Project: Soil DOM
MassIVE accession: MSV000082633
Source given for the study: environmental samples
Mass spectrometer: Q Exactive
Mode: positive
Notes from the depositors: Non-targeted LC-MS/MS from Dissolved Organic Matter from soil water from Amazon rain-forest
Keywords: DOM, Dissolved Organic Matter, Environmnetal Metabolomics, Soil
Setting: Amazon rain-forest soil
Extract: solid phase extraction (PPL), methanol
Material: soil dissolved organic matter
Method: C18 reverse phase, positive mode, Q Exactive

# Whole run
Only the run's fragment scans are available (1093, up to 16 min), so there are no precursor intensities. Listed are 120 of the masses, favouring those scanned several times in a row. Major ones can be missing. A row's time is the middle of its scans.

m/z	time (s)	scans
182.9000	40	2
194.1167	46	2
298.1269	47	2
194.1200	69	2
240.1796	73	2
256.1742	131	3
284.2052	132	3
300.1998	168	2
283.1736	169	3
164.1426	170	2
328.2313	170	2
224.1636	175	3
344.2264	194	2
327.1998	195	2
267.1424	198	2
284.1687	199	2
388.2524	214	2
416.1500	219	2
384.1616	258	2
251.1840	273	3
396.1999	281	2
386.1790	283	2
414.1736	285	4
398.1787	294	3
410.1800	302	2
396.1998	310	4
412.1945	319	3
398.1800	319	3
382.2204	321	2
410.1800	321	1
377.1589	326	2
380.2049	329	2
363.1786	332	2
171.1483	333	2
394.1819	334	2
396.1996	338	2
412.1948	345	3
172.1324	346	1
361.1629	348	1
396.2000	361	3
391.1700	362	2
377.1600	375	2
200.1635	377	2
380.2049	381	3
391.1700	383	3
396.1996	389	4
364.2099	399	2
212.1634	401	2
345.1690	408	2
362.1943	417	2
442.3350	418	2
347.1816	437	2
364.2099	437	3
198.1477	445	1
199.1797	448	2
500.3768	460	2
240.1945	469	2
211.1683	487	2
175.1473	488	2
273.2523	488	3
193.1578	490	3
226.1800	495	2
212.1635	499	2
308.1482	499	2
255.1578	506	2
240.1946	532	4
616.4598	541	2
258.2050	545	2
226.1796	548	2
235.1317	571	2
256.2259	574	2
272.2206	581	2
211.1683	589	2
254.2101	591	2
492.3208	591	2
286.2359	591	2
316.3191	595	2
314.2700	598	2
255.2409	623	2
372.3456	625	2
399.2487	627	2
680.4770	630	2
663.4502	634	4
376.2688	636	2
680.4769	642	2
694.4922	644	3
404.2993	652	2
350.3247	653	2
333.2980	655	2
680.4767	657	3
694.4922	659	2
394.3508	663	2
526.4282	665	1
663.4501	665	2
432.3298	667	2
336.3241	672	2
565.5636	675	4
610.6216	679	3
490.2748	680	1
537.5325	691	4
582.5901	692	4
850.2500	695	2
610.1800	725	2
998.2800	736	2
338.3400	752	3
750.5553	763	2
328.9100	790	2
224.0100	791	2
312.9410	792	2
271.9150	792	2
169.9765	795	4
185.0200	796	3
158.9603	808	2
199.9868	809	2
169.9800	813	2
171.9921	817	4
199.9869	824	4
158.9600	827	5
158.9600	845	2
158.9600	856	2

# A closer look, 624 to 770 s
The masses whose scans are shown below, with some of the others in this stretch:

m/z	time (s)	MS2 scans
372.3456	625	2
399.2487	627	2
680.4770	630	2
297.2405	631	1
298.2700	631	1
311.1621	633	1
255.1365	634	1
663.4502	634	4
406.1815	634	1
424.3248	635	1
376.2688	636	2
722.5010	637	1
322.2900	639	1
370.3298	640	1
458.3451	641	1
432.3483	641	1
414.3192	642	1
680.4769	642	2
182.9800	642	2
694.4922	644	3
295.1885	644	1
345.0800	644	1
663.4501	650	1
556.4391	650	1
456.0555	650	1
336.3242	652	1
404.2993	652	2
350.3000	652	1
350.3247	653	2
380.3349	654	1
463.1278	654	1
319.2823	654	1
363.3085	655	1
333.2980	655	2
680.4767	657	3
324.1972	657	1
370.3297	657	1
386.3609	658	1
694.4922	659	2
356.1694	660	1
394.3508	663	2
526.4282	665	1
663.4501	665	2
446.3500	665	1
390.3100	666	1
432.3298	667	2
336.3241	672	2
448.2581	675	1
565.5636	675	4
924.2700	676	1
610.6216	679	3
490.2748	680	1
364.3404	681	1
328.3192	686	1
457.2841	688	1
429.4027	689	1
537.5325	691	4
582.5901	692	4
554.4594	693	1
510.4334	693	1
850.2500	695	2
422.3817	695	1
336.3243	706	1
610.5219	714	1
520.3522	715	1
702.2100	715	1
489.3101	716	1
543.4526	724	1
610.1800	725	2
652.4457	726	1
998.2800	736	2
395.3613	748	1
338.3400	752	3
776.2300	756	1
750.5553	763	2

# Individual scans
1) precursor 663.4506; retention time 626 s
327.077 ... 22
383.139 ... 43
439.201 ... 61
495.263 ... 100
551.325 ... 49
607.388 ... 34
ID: [M+H]+ of Tris(2,4-di-tert-butylphenyl)phosphate (C42H63O4P); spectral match. CC(C)(C)c1ccc(OP(=O)(Oc2ccc(C(C)(C)C)cc2C(C)(C)C)Oc2ccc(C(C)(C)C)cc2C(C)(C)C)c(C(C)(C)C)c1. Class: Organic phosphoric acids and derivatives.
Fragment ions: 383.139 = C22H24O4P+; 439.201 = C26H32O4P+; 495.263 = C30H40O4P+; 551.325 = C34H48O4P+; 607.388 = C38H56O4P+ (loss of C4H8)

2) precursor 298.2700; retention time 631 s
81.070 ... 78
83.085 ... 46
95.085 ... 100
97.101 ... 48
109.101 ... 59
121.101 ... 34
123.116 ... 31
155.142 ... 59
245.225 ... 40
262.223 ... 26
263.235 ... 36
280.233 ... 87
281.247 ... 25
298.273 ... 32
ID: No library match. No confident formula. Fragments with one fitting formula: 97.101 C7H13+, 95.085 C7H11+, 83.085 C6H11+, 81.070 C6H9+.

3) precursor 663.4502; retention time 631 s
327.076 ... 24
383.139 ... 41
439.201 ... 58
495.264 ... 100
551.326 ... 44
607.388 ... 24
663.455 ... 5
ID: C42H63O4P, seen as [M+H]+. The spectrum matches Tris(2,4-di-tert-butylphenyl)phosphate, CC(C)(C)c1ccc(OP(=O)(Oc2ccc(C(C)(C)C)cc2C(C)(C)C)Oc2ccc(C(C)(C)C)cc2C(C)(C)C)c(C(C)(C)C)c1 (MSI level 2). Class: Organic phosphoric acids and derivatives.
Fragment ions: 383.139 = C22H24O4P+; 439.201 = C26H32O4P+; 495.264 = C30H40O4P+; 551.326 = C34H48O4P+; 607.388 = C38H56O4P+ (loss of C4H8); 663.455 = C42H64O4P+ (precursor)

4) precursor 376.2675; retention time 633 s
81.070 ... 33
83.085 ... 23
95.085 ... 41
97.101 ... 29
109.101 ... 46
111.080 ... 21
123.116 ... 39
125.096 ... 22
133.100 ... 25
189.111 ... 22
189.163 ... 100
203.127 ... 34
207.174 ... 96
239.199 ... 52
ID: Likely formula C19H34O6 ([M+NH4]+, ion C19H38NO6+). Likely class: Fatty Acyls.
Fragment ions: 81.070 = C6H9+; 83.085 = C6H11+; 95.085 = C7H11+; 97.101 = C7H13+; 109.101 = C8H13+; 111.080 = C7H11O+; 123.116 = C9H15+; 125.096 = C8H13O+; 133.100 = C10H13+; 189.111 = C9H17O4+; 189.163 = C14H21+; 203.127 = C10H19O4+; 239.199 = C15H27O2+

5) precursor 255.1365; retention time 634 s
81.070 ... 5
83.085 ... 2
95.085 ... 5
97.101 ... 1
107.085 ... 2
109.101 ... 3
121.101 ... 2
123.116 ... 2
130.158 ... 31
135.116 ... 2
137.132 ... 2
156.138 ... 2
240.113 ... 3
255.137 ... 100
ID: Tentative composition C17H19O2+. This spectrum alone may not be enough to confirm it.

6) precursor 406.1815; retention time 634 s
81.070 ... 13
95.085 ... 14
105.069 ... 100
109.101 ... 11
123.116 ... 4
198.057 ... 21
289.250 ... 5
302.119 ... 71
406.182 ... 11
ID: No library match. No confident formula. Fragments with one fitting formula: 109.101 C8H13+, 105.069 C8H9+, 95.085 C7H11+, 81.070 C6H9+.

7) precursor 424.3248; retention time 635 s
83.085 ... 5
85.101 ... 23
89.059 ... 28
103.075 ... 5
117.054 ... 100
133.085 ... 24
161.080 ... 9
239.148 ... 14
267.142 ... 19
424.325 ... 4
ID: [M+NH4]+ of C21H42O7; probably CCCCCCCCCCOCCOCCOCCOCCOCC(=O)OC or a near isomer. Likely class: Carboxylic acids and derivatives.
Fragment ions: 83.085 = C6H11+; 85.101 = C6H13+; 89.059 = C4H9O2+; 103.075 = C5H11O2+; 117.054 = C5H9O3+; 133.085 = C6H13O3+; 161.080 = C7H13O4+; 239.148 = C10H23O6+; 267.142 = C11H23O7+; 424.325 = C21H46NO7+ (precursor)

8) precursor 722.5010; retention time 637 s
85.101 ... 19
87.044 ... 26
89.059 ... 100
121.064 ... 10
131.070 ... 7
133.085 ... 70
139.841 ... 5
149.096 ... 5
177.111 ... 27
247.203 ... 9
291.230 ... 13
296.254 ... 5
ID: Tentatively CCCCCCCCCc1ccc(OCCOCCOCCOCCOCCOCCOCCOCCOCCOCCOCCO)cc1 or a related isomer (C37H68O12, [M+NH4]+). Likely class: Phenol ethers.
Structure candidates for C37H68O12 [M+NH4]+, most likely first: 37% CCCCCCCCCc1ccc(OCCOCCOCCOCCOCCOCCOCCOCCOCCOCCOCCO)cc1; 11% CCCCCCC(C)(C)c1ccc(OCCOCCOCCOCCOCCOCCOCCOCCOCCOCCOCCO)cc1; 6% CCC(C)CCC(CC)c1ccc(OCCOCCOCCOCCOCCOCCOCCOCCOCCOCCOCCO)cc1; 46% not listed
Fragment ions: 85.101 = C6H13+; 87.044 = C4H7O2+; 89.059 = C4H9O2+; 121.064 = C8H9O+; 131.070 = C6H11O3+; 133.085 = C6H13O3+; 149.096 = C10H13O+; 177.111 = C8H17O4+; 291.230 = C19H31O2+

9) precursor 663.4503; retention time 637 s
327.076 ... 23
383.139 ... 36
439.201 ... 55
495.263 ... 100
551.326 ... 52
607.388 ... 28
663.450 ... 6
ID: Neutral formula C42H63O4P ([M+H]+); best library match Tris(2,4-di-tert-butylphenyl)phosphate, SMILES CC(C)(C)c1ccc(OP(=O)(Oc2ccc(C(C)(C)C)cc2C(C)(C)C)Oc2ccc(C(C)(C)C)cc2C(C)(C)C)c(C(C)(C)C)c1. (Organic acids and derivatives > Organic phosphoric acids and derivatives).
Fragment ions: 383.139 = C22H24O4P+; 439.201 = C26H32O4P+; 495.263 = C30H40O4P+; 551.326 = C34H48O4P+; 607.388 = C38H56O4P+ (loss of C4H8); 663.450 = C42H64O4P+ (precursor)

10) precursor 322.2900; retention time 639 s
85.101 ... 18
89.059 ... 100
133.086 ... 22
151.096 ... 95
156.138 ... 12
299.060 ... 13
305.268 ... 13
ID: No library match. No confident formula. Fragments with one fitting formula: 89.059 C4H9O2+, 85.101 C6H13+. Commonly read as 89.059 (polyethylene glycol unit), though other structures fit.

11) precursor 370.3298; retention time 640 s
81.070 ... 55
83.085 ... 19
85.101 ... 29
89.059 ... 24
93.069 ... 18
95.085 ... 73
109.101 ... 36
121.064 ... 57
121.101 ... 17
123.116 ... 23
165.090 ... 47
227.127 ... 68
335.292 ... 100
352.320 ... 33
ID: The ion is C22H44NO3+.
Fragment ions: 81.070 = C6H9+; 83.085 = C6H11+; 85.101 = C6H13+; 93.069 = C7H9+; 95.085 = C7H11+; 109.101 = C8H13+; 121.064 = C8H9O+; 121.101 = C9H13+; 123.116 = C9H15+; 165.090 = C10H13O2+; 335.292 = C22H39O2+ (loss of H2O + NH3); 352.320 = C22H42NO2+ (loss of H2O)

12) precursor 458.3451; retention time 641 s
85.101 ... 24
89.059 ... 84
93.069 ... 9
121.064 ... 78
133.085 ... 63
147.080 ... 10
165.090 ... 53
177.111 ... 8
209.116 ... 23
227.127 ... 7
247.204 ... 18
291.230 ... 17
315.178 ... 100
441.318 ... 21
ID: Likely formula C25H44O6 ([M+NH4]+, ion C25H48NO6+). Likely class: Benzene and substituted derivatives.
Structure candidates for C25H44O6 [M+NH4]+, most likely first: 28% CCCCCCC(C)(C)c1ccc(OCCOCCOCCOCCOCCO)cc1; 14% CCCCCCCCCc1ccc(OCCOCCOCCOCCOCCO)cc1; 58% not listed
Fragment ions: 85.101 = C6H13+; 93.069 = C7H9+; 121.064 = C8H9O+; 147.080 = C10H11O+; 165.090 = C10H13O2+; 209.116 = C12H17O3+; 227.127 = C12H19O4+; 247.204 = C17H27O+; 315.178 = C16H27O6+; 441.318 = C25H45O6+ (loss of NH3)

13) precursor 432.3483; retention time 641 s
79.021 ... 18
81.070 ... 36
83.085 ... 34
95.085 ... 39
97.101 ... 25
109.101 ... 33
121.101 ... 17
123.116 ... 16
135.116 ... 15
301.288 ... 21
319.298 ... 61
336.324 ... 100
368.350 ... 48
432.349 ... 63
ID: Tentative composition C24H50NO3S+.
Fragment ions: 79.021 = C2H7OS+; 81.070 = C6H9+; 83.085 = C6H11+; 95.085 = C7H11+; 97.101 = C7H13+; 109.101 = C8H13+; 121.101 = C9H13+; 123.116 = C9H15+; 135.116 = C10H15+; 301.288 = C22H37+; 319.298 = C22H39O+; 336.324 = C22H42NO+; 368.350 = C23H46NO2+ (loss of CH4OS); 432.349 = C24H50NO3S+ (precursor)

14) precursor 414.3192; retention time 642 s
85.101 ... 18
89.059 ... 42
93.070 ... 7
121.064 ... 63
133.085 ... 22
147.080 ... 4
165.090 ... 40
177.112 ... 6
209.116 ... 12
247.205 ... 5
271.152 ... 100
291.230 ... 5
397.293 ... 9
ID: Likely formula C23H40O5 ([M+NH4]+, ion C23H44NO5+).
Fragment ions: 85.101 = C6H13+; 93.070 = C7H9+; 121.064 = C8H9O+; 147.080 = C10H11O+; 165.090 = C10H13O2+; 209.116 = C12H17O3+; 271.152 = C14H23O5+; 397.293 = C23H41O5+ (loss of NH3)

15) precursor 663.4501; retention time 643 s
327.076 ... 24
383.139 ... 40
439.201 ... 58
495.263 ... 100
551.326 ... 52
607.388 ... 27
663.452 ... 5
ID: Putatively Tris(2,4-di-tert-butylphenyl)phosphate (C42H63O4P, [M+H]+): CC(C)(C)c1cc(C(C)(C)C)ccc1OP(=O)(Oc1ccc(C(C)(C)C)cc1C(C)(C)C)Oc1ccc(C(C)(C)C)cc1C(C)(C)C. (Organic phosphoric acids and derivatives).
Fragment ions: 383.139 = C22H24O4P+; 439.201 = C26H32O4P+; 495.263 = C30H40O4P+; 551.326 = C34H48O4P+; 607.388 = C38H56O4P+ (loss of C4H8); 663.452 = C42H64O4P+ (precursor)

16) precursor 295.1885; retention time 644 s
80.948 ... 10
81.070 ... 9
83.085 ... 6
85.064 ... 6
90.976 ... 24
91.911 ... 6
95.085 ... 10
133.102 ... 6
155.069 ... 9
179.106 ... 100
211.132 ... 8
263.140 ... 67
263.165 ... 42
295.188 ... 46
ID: The ion is C17H27O4+. A better scan would help confirm this.

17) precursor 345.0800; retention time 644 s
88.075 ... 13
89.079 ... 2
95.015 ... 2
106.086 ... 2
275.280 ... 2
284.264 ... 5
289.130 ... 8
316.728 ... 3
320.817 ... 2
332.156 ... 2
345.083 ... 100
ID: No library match. No confident formula. Fragments with one fitting formula: 106.086 C4H12NO2+, 88.075 C4H10NO+.

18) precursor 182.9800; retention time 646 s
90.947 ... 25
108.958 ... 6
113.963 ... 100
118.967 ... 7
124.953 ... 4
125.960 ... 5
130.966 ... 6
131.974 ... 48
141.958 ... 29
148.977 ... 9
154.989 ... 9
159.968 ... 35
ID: Reads as inorganic or metal-containing ion.

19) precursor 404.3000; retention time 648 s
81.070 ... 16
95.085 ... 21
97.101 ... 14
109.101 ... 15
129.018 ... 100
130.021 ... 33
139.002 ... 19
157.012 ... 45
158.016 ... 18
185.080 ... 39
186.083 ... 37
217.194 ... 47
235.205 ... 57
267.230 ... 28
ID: Tentative composition C21H42NO6+. A better scan would help confirm this.
Fragment ions: 81.070 = C6H9+; 95.085 = C7H11+; 97.101 = C7H13+; 109.101 = C8H13+; 129.018 = C5H5O4+; 157.012 = C6H5O5+; 185.080 = C9H13O4+; 217.194 = C16H25+; 267.230 = C17H31O2+

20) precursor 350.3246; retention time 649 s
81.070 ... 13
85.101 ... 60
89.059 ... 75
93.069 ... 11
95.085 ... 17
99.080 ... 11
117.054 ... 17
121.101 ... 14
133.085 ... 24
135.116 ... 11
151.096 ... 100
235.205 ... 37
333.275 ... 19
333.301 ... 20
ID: Tentatively 2-[2-(2-tridecoxyethoxy)ethoxy]ethanol, CCCCCCCCCCCCCOCCOCCOCCO or a related isomer (C19H40O4, [M+NH4]+). Likely class: Organooxygen compounds.
Structure candidates for C19H40O4 [M+NH4]+, most likely first: 26% 2-[2-(2-tridecoxyethoxy)ethoxy]ethanol, CCCCCCCCCCCCCOCCOCCOCCO; 74% not listed
Fragment ions: 81.070 = C6H9+; 85.101 = C6H13+; 93.069 = C7H9+; 95.085 = C7H11+; 99.080 = C6H11O+; 117.054 = C5H9O3+; 121.101 = C9H13+; 135.116 = C10H15+; 151.096 = C6H15O4+

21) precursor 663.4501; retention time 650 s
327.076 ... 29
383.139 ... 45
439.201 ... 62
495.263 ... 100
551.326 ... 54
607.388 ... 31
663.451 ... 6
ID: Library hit: Tris(2,4-di-tert-butylphenyl)phosphate; C42H63O4P; [M+H]+; CC(C)(C)c1ccc(OP(=O)(Oc2ccc(C(C)(C)C)cc2C(C)(C)C)Oc2ccc(C(C)(C)C)cc2C(C)(C)C)c(C(C)(C)C)c1. Stereochemistry is not determined. (Organic acids and derivatives / Organic phosphoric acids and derivatives).
Fragment ions: 383.139 = C22H24O4P+; 439.201 = C26H32O4P+; 495.263 = C30H40O4P+; 551.326 = C34H48O4P+; 607.388 = C38H56O4P+ (loss of C4H8); 663.451 = C42H64O4P+ (precursor)

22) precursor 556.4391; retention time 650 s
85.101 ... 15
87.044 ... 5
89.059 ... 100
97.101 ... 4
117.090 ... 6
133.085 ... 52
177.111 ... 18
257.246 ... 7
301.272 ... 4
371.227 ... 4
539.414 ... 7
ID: Tentatively Octaethylene glycol monododecyl ether, CCCCCCCCCCCCOCCOCCOCCOCCOCCOCCOCCOCCO or a related isomer (C28H58O9, [M+NH4]+). Likely class: Organooxygen compounds.
Fragment ions: 85.101 = C6H13+; 87.044 = C4H7O2+; 89.059 = C4H9O2+; 97.101 = C7H13+; 117.090 = C6H13O2+; 133.085 = C6H13O3+; 177.111 = C8H17O4+; 257.246 = C16H33O2+; 301.272 = C18H37O3+; 371.227 = C16H35O9+; 539.414 = C28H59O9+ (loss of NH3)

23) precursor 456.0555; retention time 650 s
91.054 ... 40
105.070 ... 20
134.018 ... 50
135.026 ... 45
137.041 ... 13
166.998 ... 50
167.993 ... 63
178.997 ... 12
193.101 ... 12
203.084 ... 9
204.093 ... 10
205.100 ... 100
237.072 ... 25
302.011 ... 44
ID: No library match. Candidate ion formulas, none certain: C22H18NO6S2+ 0.16. Fragments with one fitting formula: 105.070 C8H9+, 91.054 C7H7+. Commonly read as 91.054 (benzyl or tropylium), though other structures fit.

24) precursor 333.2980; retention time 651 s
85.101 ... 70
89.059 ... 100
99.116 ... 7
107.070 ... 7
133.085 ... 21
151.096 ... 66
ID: Comes out with scan 20, and together they fit one molecule, C19H40O4, as [M+NH4]+ there and [M+H]+ here. So this ion is probably C19H41O4+.
Fragment ions: 85.101 = C6H13+; 99.116 = C7H15+; 107.070 = C4H11O3+; 151.096 = C6H15O4+

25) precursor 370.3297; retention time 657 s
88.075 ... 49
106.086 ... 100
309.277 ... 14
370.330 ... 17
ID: [M+H]+ of FA 18:1 amide of diethanolamine, C22H43NO3.
Fragment ions: 88.075 = C4H10NO+; 106.086 = C4H12NO2+; 309.277 = C20H37O2+ (loss of C2H7NO); 370.330 = C22H44NO3+ (precursor)

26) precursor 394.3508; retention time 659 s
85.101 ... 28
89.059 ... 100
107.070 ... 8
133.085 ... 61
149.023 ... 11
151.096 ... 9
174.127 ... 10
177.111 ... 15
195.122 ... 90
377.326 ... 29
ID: Likely formula C21H44O5 ([M+NH4]+, ion C21H48NO5+). Likely class: Organooxygen compounds.
Structure candidates for C21H44O5 [M+NH4]+, most likely first: 13% 2-[2-[2-(2-tridecoxyethoxy)ethoxy]ethoxy]ethanol, CCCCCCCCCCCCCOCCOCCOCCOCCO; 6% 2-[2-[2-(2-tridecan-7-yloxyethoxy)ethoxy]ethoxy]ethanol, CCCCCCC(CCCCCC)OCCOCCOCCOCCO; 4% CCCCCCCCCCCC(C)OCCOCCOCCOCCO (in silico); 77% not listed
Fragment ions: 85.101 = C6H13+; 107.070 = C4H11O3+; 151.096 = C6H15O4+; 195.122 = C8H19O5+; 377.326 = C21H45O5+ (loss of NH3)

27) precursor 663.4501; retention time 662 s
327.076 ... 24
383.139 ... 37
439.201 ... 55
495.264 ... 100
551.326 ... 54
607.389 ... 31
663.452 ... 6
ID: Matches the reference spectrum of Tris(2,4-di-tert-butylphenyl)phosphate. Formula C42H63O4P, ion [M+H]+, structure C(C)(C)(C)c1ccc(OP(=O)(Oc2ccc(C(C)(C)C)cc2C(C)(C)C)Oc2ccc(C(C)(C)C)cc2C(C)(C)C)c(C(C)(C)C)c1. Stereochemistry is not determined. Class: Organic acids and derivatives / Organic phosphoric acids and derivatives.
Fragment ions: 383.139 = C22H24O4P+; 439.201 = C26H32O4P+; 495.264 = C30H40O4P+; 551.326 = C34H48O4P+; 607.389 = C38H56O4P+ (loss of C4H8); 663.452 = C42H64O4P+ (precursor)

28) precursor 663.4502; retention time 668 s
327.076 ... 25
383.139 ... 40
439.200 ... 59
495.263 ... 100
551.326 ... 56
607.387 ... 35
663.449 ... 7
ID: Tris(2,4-di-tert-butylphenyl)phosphate, C42H63O4P, [M+H]+, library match (level 2). SMILES CC(C)(C)c1ccc(OP(=O)(Oc2ccc(C(C)(C)C)cc2C(C)(C)C)Oc2ccc(C(C)(C)C)cc2C(C)(C)C)c(C(C)(C)C)c1 Stereochemistry is not determined. (Organic phosphoric acids and derivatives).
Fragment ions: 383.139 = C22H24O4P+; 439.200 = C26H32O4P+; 495.263 = C30H40O4P+; 551.326 = C34H48O4P+; 607.387 = C38H56O4P+ (loss of C4H8); 663.449 = C42H64O4P+ (precursor)

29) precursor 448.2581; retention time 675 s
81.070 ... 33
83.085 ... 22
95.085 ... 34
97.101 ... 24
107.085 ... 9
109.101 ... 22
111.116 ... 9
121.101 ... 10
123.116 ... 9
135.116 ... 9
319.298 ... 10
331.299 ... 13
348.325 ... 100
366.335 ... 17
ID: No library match. No confident formula. Fragments with one fitting formula: 135.116 C10H15+, 123.116 C9H15+, 121.101 C9H13+, 111.116 C8H15+, 109.101 C8H13+, 107.085 C8H11+, 97.101 C7H13+, 95.085 C7H11+, 83.085 C6H11+, 81.070 C6H9+.

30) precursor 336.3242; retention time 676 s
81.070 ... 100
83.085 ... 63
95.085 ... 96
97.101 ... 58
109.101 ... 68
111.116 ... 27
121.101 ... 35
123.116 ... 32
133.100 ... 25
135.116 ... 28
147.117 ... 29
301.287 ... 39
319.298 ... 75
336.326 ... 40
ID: The ion is C22H42NO+.
Fragment ions: 81.070 = C6H9+; 83.085 = C6H11+; 95.085 = C7H11+; 97.101 = C7H13+; 109.101 = C8H13+; 111.116 = C8H15+; 121.101 = C9H13+; 123.116 = C9H15+; 133.100 = C10H13+; 135.116 = C10H15+; 147.117 = C11H15+; 301.287 = C22H37+ (loss of H2O + NH3); 319.298 = C22H39O+ (loss of NH3); 336.326 = C22H42NO+ (precursor)

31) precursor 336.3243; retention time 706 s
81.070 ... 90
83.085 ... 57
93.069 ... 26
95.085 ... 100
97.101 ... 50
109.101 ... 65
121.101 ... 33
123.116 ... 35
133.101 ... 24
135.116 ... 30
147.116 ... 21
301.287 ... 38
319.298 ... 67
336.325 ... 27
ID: The ion is C22H42NO+.
Fragment ions: 81.070 = C6H9+; 83.085 = C6H11+; 93.069 = C7H9+; 95.085 = C7H11+; 97.101 = C7H13+; 109.101 = C8H13+; 121.101 = C9H13+; 123.116 = C9H15+; 133.101 = C10H13+; 135.116 = C10H15+; 147.116 = C11H15+; 301.287 = C22H37+ (loss of H2O + NH3); 319.298 = C22H39O+ (loss of NH3); 336.325 = C22H42NO+ (precursor)

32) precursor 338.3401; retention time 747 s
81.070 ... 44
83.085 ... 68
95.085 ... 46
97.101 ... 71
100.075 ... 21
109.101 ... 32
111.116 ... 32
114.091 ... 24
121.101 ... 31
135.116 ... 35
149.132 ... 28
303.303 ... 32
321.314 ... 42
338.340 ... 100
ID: The ion is C22H44NO+. Likely class: Fatty Acyls. May be an in-source fragment.
Fragment ions: 81.070 = C6H9+; 83.085 = C6H11+; 95.085 = C7H11+; 97.101 = C7H13+; 100.075 = C5H10NO+; 109.101 = C8H13+; 111.116 = C8H15+; 114.091 = C6H12NO+; 121.101 = C9H13+; 135.116 = C10H15+; 149.132 = C11H17+; 303.303 = C22H39+ (loss of H2O + NH3); 321.314 = C22H41O+ (loss of NH3); 338.340 = C22H44NO+ (precursor)

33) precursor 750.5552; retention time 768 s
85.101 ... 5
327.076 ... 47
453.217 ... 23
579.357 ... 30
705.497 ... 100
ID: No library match. No confident formula. Mass differences fit C2H7N to 705.497. Fragments with one fitting formula: 85.101 C6H13+.

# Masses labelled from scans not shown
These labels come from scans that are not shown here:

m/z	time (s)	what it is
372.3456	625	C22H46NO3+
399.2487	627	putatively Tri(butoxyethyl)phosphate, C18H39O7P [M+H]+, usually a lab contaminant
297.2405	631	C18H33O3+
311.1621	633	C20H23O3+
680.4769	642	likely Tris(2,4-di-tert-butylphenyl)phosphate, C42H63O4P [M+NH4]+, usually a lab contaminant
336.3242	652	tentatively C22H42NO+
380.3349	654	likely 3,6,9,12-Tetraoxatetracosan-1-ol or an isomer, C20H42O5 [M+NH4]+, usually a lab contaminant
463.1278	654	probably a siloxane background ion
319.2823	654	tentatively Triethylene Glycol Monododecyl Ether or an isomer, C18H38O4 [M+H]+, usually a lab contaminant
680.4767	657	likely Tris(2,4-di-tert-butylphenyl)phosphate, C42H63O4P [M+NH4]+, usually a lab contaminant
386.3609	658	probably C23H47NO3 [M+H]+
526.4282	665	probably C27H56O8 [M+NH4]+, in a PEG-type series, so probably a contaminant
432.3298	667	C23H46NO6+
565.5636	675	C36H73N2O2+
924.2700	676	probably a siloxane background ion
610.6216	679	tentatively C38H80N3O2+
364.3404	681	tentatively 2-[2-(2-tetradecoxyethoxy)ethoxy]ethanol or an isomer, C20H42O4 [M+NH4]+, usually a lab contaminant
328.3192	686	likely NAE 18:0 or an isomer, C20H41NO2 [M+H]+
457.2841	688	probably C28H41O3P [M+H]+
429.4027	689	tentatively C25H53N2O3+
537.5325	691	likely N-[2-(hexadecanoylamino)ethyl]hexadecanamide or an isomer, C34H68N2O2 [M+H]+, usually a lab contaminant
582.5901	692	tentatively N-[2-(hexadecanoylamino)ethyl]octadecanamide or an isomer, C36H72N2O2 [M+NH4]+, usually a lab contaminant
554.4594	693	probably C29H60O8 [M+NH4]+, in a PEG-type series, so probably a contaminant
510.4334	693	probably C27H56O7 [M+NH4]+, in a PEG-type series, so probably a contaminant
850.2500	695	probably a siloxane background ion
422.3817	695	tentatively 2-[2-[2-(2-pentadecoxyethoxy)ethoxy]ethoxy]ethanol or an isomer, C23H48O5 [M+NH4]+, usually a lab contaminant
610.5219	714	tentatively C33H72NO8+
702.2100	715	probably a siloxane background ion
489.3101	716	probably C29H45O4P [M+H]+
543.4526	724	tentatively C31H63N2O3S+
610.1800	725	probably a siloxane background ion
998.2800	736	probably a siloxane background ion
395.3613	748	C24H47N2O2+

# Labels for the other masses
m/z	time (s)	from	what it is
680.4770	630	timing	probably [M+NH4]+ of the molecule that gives 663.4502 (putatively Tris(2,4-di-tert-butylphenyl)phosphate), usually a lab contaminant
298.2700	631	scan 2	unknown
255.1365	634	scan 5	tentatively C17H19O2+
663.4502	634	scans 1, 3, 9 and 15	putatively Tris(2,4-di-tert-butylphenyl)phosphate, C42H63O4P [M+H]+, usually a lab contaminant
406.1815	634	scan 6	unknown
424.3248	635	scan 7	likely CCCCCCCCCCOCCOCCOCCOCCOCC(=O)OC or an isomer, C21H42O7 [M+NH4]+, usually a lab contaminant
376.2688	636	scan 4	probably C19H34O6 [M+NH4]+
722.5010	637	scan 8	tentatively CCCCCCCCCc1ccc(OCCOCCOCCOCCOCCOCCOCCOCCOCCOCCOCCO)cc1 or an isomer, C37H68O12 [M+NH4]+, usually a lab contaminant
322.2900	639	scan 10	unknown
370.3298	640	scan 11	C22H44NO3+
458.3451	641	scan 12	probably C25H44O6 [M+NH4]+
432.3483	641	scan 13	tentatively C24H50NO3S+
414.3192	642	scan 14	probably C23H40O5 [M+NH4]+
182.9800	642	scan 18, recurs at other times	probably an inorganic or metal-containing ion (perhaps background, or a peak's tail)
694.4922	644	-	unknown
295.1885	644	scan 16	probably C17H27O4+
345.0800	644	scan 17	unknown
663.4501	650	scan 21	putatively Tris(2,4-di-tert-butylphenyl)phosphate, C42H63O4P [M+H]+, usually a lab contaminant
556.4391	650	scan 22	tentatively Octaethylene glycol monododecyl ether or an isomer, C28H58O9 [M+NH4]+, usually a lab contaminant
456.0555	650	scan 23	unknown
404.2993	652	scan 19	tentatively C21H42NO6+
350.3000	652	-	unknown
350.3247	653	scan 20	tentatively 2-[2-(2-tridecoxyethoxy)ethoxy]ethanol or an isomer, C19H40O4 [M+NH4]+, usually a lab contaminant
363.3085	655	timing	probably [M+H]+ of the molecule that gives 380.3349 (likely 3,6,9,12-Tetraoxatetracosan-1-ol or an isomer), usually a lab contaminant
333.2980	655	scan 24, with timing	probably [M+H]+ of the molecule that gives 350.3247 (tentatively 2-[2-(2-tridecoxyethoxy)ethoxy]ethanol or an isomer), usually a lab contaminant
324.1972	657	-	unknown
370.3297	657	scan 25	FA 18:1 amide of diethanolamine, C22H43NO3 [M+H]+, usually a lab contaminant
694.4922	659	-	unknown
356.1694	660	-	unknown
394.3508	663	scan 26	probably C21H44O5 [M+NH4]+, in a PEG-type series, so probably a contaminant
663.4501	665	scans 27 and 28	putatively Tris(2,4-di-tert-butylphenyl)phosphate, C42H63O4P [M+H]+, usually a lab contaminant
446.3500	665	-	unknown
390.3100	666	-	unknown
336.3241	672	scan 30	C22H42NO+
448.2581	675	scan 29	unknown
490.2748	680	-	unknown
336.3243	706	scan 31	C22H42NO+
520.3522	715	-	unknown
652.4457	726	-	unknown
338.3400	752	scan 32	C22H44NO+
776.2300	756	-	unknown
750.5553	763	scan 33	unknown

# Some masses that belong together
- At 634 s, 2 masses probably come from one molecule, putatively Tris(2,4-di-tert-butylphenyl)phosphate (C42H63O4P), usually a lab contaminant: 663.4502 [M+H]+ and 680.4770 [M+NH4]+.
- At 653 s, 2 masses probably come from one molecule, tentatively 2-[2-(2-tridecoxyethoxy)ethoxy]ethanol or an isomer (C19H40O4), usually a lab contaminant: 350.3247 [M+NH4]+ and 333.2980 [M+H]+.
- At 654 s, 2 masses probably come from one molecule, likely 3,6,9,12-Tetraoxatetracosan-1-ol or an isomer (C20H42O5), usually a lab contaminant: 380.3349 [M+NH4]+ and 363.3085 [M+H]+.